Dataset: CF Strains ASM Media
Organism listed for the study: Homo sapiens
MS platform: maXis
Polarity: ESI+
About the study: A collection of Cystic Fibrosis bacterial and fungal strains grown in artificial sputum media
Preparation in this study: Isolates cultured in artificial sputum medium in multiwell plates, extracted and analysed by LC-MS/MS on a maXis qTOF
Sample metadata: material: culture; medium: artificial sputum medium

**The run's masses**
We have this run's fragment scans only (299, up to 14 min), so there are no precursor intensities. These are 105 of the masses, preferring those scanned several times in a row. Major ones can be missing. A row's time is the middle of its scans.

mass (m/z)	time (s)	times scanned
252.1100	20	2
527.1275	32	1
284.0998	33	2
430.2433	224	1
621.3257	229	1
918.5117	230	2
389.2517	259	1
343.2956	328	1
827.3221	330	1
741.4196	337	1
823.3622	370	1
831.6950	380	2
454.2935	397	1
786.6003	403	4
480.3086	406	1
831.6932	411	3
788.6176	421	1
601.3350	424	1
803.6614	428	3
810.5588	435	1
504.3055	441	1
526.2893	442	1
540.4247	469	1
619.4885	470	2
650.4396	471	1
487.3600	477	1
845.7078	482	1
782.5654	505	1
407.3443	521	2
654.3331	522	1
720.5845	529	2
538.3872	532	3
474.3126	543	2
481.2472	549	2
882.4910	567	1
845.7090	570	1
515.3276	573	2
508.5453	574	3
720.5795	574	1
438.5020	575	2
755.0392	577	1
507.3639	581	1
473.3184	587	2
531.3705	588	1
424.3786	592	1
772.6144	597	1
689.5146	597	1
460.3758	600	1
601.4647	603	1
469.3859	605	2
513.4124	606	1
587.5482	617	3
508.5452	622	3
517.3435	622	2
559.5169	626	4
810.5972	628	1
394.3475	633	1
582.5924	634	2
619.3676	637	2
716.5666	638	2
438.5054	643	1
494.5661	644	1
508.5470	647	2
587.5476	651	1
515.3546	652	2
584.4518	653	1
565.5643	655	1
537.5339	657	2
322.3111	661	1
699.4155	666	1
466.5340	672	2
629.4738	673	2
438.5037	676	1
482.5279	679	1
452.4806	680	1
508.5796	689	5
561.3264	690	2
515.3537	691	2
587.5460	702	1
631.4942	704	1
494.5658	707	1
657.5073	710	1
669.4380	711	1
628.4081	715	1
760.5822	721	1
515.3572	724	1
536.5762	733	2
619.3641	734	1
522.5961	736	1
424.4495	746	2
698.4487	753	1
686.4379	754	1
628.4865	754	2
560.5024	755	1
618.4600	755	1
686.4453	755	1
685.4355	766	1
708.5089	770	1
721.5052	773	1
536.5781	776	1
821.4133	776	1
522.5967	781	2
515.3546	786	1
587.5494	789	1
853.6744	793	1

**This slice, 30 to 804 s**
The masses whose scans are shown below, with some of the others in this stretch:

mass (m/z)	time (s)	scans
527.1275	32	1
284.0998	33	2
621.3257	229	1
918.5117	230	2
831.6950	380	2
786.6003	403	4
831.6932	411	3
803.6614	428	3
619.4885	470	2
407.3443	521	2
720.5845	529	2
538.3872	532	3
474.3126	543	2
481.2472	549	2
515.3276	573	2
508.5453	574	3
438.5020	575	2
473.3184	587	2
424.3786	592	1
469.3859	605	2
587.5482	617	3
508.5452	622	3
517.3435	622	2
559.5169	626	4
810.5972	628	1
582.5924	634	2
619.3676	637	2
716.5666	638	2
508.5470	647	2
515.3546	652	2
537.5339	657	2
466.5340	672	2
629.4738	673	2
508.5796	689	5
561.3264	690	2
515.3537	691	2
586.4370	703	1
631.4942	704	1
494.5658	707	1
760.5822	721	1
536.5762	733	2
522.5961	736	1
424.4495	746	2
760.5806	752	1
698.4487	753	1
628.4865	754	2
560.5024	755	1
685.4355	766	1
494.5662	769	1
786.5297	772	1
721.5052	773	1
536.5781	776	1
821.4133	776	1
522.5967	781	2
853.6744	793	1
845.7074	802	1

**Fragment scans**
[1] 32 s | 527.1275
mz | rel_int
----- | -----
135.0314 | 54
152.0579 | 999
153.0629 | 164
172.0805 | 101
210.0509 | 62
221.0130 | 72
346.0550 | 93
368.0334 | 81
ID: Tentative formulas, best first: C23H24N2NaO11+, score 0.15. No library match.

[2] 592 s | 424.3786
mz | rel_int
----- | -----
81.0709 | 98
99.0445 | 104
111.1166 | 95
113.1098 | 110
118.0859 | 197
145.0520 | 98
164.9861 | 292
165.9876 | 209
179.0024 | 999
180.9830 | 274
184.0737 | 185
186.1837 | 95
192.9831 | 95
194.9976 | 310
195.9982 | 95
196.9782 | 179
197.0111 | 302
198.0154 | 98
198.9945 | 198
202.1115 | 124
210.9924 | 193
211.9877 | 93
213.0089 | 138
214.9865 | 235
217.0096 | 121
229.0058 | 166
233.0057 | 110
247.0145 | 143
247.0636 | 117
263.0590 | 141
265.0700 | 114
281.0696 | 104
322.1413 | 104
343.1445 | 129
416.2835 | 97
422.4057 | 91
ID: Low-mass fragments fit 118.0859 C5H12NO2+, 111.1166 C8H15+, 81.0709 C6H9+. No confident formula. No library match.

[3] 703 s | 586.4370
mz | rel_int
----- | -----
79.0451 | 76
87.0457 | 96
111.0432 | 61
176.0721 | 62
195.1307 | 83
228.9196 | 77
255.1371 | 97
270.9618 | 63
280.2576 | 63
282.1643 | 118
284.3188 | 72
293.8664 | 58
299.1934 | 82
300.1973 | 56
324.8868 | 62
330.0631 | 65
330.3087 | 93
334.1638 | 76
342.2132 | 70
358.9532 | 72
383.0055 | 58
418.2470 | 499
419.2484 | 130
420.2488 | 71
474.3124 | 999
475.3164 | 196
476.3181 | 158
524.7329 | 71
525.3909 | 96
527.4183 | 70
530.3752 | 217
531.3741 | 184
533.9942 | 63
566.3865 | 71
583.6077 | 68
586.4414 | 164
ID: Tentative composition C38H56N3O2+. Confidence 0.57.
Peak assignments:
- m/z 586.4414 precursor
- m/z 530.3752 C34H48N3O2+ (loss of C4H8)
- m/z 474.3124 C30H40N3O2+
- m/z 418.2470 C26H32N3O2+
- m/z 300.1973 C19H26NO2+
- m/z 255.1371 C17H19O2+
- m/z 176.0721 C10H10NO2+
- m/z 111.0432 C6H7O2+

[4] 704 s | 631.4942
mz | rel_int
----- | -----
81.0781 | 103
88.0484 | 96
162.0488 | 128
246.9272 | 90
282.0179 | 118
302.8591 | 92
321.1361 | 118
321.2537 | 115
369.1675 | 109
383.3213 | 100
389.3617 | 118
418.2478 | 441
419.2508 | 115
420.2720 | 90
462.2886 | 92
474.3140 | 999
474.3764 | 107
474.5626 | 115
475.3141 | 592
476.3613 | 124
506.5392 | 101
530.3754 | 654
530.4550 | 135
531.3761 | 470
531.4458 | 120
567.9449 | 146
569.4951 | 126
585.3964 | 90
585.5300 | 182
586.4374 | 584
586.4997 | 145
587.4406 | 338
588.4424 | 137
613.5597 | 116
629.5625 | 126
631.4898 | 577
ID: Tentative composition C37H68NaO6+. This scan alone may not settle the call. Some main peaks are unassigned, so the spectrum may be mixed.

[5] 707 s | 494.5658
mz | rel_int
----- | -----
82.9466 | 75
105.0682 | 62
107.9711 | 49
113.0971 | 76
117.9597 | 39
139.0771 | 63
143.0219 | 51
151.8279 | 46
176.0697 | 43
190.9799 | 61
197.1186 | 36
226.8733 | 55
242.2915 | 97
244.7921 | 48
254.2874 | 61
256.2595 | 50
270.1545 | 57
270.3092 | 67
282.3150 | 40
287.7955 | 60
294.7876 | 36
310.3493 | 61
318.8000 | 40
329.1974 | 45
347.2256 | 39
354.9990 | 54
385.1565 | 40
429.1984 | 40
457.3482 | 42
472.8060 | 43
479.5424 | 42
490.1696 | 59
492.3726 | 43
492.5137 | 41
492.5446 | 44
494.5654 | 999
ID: Tentative composition C34H72N+.

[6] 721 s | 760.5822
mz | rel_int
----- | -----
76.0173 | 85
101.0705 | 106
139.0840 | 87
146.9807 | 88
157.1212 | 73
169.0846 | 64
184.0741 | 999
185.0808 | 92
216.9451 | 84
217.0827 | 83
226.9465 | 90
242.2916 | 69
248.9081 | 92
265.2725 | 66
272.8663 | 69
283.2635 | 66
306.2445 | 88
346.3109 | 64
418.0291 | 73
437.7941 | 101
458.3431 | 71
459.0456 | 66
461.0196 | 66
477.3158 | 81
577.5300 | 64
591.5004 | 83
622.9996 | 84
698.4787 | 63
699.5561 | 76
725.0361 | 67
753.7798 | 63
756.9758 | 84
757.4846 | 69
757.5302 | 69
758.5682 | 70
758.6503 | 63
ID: Probably PC 34:1, C42H82NO8P, as [M+H]+. Confidence 0.74.
Peak assignments:
- m/z 591.5004 C37H67O5+
- m/z 458.3431 C25H49NO4P+
- m/z 346.3109 C23H40NO+
- m/z 306.2445 C19H32NO2+
- m/z 283.2635 C18H35O2+
- m/z 217.0827 C6H18O6P+
- m/z 185.0808 C9H13O4+
- m/z 184.0741 C5H15NO4P+
- m/z 169.0846 C9H13O3+
- m/z 157.1212 C9H17O2+

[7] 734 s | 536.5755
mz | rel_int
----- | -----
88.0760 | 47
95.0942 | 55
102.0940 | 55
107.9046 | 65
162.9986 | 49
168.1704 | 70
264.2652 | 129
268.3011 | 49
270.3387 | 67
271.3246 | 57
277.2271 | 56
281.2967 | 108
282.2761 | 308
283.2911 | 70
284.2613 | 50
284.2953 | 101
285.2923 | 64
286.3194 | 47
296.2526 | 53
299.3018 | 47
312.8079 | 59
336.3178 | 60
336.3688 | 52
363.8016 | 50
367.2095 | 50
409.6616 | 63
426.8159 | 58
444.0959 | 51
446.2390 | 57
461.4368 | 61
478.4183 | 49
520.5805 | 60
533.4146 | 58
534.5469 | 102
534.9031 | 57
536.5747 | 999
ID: Tentative composition C36H74NO+. This scan alone may not settle the call.

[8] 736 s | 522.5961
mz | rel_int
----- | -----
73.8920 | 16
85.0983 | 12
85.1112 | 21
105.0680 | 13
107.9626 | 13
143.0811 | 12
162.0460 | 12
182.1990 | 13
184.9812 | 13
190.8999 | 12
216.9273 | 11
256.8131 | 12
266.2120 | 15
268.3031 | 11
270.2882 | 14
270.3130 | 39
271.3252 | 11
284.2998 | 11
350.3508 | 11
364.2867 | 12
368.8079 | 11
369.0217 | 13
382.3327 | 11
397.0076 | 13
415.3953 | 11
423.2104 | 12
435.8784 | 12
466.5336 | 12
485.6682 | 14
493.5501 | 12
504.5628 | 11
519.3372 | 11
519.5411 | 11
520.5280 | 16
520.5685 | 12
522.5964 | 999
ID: Tentative composition C36H76N+.

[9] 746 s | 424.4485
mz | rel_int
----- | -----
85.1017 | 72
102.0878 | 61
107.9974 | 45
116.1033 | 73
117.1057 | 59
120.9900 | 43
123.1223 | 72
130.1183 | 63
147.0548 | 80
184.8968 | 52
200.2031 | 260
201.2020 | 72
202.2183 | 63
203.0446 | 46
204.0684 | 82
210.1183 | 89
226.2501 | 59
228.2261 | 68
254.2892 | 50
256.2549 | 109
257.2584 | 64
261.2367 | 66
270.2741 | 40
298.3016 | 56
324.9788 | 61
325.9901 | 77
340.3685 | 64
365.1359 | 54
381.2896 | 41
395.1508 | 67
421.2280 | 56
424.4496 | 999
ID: Tentative composition C28H58NO+. This scan alone may not settle the call.

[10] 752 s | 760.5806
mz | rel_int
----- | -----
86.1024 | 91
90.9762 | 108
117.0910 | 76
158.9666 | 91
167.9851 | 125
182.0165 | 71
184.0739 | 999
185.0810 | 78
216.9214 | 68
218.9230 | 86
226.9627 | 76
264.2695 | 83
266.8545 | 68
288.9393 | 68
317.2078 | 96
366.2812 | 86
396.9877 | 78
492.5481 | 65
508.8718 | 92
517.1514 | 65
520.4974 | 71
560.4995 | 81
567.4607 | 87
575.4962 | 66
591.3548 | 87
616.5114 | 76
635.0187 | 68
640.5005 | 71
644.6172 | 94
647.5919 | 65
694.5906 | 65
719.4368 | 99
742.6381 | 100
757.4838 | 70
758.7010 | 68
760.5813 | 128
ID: Probably PC 34:1, C42H82NO8P, as [M+H]+. Confidence 0.74.
Peak assignments:
- m/z 760.5813 precursor
- m/z 644.6172 C39H82NO5+
- m/z 492.5481 C34H70N+
- m/z 366.2812 C25H36NO+
- m/z 264.2695 C18H34N+
- m/z 185.0810 C9H13O4+
- m/z 184.0739 C5H15NO4P+
- m/z 117.0910 C6H13O2+

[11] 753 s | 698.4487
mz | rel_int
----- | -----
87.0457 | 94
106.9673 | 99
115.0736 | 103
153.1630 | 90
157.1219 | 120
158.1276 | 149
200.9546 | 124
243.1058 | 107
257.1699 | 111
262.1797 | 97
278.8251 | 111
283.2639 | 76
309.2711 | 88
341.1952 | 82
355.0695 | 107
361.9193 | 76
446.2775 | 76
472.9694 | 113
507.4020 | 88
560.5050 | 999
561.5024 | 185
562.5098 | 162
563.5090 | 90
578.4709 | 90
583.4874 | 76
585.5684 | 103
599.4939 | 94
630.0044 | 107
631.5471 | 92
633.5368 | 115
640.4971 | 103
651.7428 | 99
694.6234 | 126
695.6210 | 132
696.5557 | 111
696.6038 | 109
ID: Low-mass fragments fit 158.1276 C7H16N3O+, 153.1630 C11H21+. No confident formula. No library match.

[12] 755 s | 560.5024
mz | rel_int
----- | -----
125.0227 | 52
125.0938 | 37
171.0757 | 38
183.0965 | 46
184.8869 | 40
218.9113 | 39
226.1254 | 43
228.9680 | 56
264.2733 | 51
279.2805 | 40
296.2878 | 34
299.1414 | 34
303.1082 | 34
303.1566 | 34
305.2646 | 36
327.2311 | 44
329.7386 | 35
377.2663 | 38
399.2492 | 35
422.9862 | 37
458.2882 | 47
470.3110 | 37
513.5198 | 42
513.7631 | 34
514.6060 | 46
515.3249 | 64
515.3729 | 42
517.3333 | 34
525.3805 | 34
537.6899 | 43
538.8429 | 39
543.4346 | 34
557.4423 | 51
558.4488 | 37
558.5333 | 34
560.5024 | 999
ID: Ion formula C34H67NNaO3+; adduct and structure open. This ion alone may not settle the call.

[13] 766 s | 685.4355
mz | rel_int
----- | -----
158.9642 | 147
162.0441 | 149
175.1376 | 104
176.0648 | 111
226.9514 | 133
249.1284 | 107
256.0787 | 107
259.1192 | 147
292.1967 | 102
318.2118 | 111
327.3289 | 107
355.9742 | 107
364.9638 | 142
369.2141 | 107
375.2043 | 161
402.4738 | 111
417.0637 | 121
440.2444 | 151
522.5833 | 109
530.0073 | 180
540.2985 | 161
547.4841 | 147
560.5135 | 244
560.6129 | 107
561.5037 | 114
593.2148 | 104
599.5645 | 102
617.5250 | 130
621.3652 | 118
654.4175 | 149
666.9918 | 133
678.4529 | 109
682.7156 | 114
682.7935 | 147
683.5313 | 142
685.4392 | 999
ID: Tentative composition C42H63NaO4P+. This ion alone may not settle the call. Some main peaks are unassigned, so the spectrum may be mixed.

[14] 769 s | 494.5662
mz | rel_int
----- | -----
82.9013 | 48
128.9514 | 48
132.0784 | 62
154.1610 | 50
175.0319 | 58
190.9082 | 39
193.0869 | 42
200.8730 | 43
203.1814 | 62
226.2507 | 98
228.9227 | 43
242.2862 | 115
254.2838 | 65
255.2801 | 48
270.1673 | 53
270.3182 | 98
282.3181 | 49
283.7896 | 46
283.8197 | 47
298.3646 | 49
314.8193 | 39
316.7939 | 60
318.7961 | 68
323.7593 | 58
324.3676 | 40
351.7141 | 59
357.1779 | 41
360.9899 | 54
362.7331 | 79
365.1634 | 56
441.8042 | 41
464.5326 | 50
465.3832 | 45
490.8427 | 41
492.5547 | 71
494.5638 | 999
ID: Tentative composition C34H72N+.

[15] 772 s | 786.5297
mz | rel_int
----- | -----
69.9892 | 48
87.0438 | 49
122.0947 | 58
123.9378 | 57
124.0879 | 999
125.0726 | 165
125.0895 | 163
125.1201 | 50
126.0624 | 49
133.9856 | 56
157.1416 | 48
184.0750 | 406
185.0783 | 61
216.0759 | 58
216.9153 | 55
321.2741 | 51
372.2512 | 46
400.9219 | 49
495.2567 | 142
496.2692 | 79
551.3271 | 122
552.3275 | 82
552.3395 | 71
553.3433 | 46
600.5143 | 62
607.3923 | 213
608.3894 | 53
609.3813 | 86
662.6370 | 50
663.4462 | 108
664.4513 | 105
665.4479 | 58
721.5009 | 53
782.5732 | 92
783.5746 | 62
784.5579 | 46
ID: Tentative composition C42H77NO10P+. Confidence 0.59.
Peak assignments:
- m/z 721.5009 C38H74O10P+ (loss of C4H3N)
- m/z 664.4513 C34H67NO9P+
- m/z 608.3894 C30H59NO9P+
- m/z 607.3923 C31H60O9P+
- m/z 600.5143 C35H71NO4P+
- m/z 552.3275 C26H51NO9P+
- m/z 496.2692 C22H43NO9P+
- m/z 184.0750 C12H10NO+
- m/z 87.0438 C4H7O2+

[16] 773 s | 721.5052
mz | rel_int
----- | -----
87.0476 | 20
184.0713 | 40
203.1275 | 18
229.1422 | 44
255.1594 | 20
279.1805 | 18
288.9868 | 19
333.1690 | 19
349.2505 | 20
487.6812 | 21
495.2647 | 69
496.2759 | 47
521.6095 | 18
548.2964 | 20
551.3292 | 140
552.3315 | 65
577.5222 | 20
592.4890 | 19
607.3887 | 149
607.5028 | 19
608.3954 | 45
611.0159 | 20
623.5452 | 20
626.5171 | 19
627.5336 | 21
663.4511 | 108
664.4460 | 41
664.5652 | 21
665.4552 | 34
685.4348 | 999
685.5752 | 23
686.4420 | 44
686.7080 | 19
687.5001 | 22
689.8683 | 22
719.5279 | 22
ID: Tentative composition C44H70N2O4P+. This ion alone may not settle the call. Some main peaks are unassigned, so the spectrum may be mixed.

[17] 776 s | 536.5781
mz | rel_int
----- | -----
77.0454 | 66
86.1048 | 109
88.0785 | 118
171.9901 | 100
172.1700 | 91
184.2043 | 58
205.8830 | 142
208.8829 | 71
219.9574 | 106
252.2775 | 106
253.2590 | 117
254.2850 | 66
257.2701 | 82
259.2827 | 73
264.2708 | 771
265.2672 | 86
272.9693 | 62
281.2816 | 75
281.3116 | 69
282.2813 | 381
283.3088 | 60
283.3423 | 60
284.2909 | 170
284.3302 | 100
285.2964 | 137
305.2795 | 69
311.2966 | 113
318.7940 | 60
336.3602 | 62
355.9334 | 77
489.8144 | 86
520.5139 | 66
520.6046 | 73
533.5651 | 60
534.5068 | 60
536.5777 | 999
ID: Tentative composition C36H74NO+. This scan alone may not settle the call. Confidence 0.78.
Peak assignments:
- m/z 536.5777 precursor
- m/z 336.3602 C23H46N+
- m/z 284.3302 C19H42N+
- m/z 282.2813 C18H36NO+
- m/z 281.2816 C19H37O+
- m/z 264.2708 C18H34N+
- m/z 254.2850 C17H36N+
- m/z 172.1700 C10H22NO+

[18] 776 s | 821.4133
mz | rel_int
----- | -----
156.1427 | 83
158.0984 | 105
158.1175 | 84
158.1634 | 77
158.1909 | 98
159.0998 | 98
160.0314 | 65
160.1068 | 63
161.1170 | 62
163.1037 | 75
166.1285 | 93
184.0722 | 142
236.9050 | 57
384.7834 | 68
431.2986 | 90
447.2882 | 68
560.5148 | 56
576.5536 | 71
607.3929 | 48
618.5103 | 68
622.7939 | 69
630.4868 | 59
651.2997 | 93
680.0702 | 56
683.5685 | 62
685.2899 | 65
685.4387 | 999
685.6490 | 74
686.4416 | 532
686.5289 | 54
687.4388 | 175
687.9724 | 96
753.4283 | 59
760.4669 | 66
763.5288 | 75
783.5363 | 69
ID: Low-mass fragments fit 160.1068 C6H14N3O2+, 158.1909 C10H24N+. No confident formula. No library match.

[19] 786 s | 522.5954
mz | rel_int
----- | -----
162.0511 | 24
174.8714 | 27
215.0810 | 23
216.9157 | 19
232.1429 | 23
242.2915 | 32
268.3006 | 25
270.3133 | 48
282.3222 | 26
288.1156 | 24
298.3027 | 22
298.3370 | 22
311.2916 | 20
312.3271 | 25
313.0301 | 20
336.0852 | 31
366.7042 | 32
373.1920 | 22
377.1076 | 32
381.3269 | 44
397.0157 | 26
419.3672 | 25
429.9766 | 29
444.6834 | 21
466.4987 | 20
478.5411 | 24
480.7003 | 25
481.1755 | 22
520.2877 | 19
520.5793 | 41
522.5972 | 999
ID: Tentative composition C36H76N+.

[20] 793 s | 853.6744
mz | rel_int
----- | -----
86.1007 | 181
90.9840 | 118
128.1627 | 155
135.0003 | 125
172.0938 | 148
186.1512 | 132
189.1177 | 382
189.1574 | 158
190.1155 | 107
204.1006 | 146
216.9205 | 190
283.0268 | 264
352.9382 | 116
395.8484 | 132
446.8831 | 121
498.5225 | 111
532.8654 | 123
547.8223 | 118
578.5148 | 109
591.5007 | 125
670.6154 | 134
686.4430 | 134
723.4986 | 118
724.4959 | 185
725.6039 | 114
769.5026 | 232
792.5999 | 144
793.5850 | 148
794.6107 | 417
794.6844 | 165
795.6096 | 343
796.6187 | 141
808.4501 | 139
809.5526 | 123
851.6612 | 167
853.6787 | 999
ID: Tentative composition C47H95N2NaO7P+. This ion alone may not settle the call.

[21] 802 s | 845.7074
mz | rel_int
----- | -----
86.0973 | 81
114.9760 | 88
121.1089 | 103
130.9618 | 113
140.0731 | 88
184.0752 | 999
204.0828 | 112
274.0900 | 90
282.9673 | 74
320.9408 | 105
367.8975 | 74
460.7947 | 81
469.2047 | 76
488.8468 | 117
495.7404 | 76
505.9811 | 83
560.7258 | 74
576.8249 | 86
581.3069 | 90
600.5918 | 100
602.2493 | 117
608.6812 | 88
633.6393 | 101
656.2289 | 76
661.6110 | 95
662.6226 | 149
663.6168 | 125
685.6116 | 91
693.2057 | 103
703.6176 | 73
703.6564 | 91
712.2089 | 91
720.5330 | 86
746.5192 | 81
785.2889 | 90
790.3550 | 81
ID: A weak lead: PC O-40:2, C48H94NO7P, [M+NH4]+. Confidence 0.53.
Peak assignments:
- m/z 600.5918 C37H78NO4+
- m/z 184.0752 C12H10NO+
- m/z 86.0973 C5H12N+

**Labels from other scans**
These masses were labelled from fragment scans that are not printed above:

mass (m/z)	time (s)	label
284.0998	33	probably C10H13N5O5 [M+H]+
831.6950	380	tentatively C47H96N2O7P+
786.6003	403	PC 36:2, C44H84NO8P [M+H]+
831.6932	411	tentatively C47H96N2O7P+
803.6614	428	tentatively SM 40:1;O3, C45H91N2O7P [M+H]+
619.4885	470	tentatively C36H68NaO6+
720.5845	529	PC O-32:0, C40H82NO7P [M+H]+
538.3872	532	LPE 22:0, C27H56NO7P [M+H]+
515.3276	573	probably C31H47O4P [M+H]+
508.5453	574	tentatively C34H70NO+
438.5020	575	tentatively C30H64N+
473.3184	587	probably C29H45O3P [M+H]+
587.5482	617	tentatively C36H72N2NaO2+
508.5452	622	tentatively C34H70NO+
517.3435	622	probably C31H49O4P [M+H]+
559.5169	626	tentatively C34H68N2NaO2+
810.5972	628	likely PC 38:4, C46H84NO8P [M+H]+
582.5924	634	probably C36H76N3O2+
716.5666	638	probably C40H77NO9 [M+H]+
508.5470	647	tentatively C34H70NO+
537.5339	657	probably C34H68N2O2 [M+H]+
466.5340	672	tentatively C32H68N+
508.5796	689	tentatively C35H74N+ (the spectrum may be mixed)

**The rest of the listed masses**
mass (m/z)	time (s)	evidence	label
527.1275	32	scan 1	unlabelled
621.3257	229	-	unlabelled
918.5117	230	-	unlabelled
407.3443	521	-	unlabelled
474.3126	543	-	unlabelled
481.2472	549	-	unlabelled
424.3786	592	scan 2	unlabelled
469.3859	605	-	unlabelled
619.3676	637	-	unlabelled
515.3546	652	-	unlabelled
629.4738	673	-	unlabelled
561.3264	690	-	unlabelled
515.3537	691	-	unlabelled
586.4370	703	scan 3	tentatively C38H56N3O2+
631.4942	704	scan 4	tentatively C37H68NaO6+ (the spectrum may be mixed)
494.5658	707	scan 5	tentatively C34H72N+
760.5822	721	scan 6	likely PC 34:1, C42H82NO8P [M+H]+
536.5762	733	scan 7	tentatively C36H74NO+
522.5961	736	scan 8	tentatively C36H76N+
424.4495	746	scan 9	tentatively C28H58NO+
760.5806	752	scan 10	likely PC 34:1, C42H82NO8P [M+H]+
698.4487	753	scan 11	unlabelled
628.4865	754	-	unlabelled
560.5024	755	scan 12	probably C34H67NNaO3+
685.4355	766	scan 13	tentatively C42H63NaO4P+ (the spectrum may be mixed)
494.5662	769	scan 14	tentatively C34H72N+
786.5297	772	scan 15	tentatively C42H77NO10P+
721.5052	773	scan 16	tentatively C44H70N2O4P+ (the spectrum may be mixed)
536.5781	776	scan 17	tentatively C36H74NO+
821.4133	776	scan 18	unlabelled
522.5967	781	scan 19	tentatively C36H76N+
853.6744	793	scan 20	tentatively C47H95N2NaO7P+
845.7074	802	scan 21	tentatively PC O-40:2, C48H94NO7P [M+NH4]+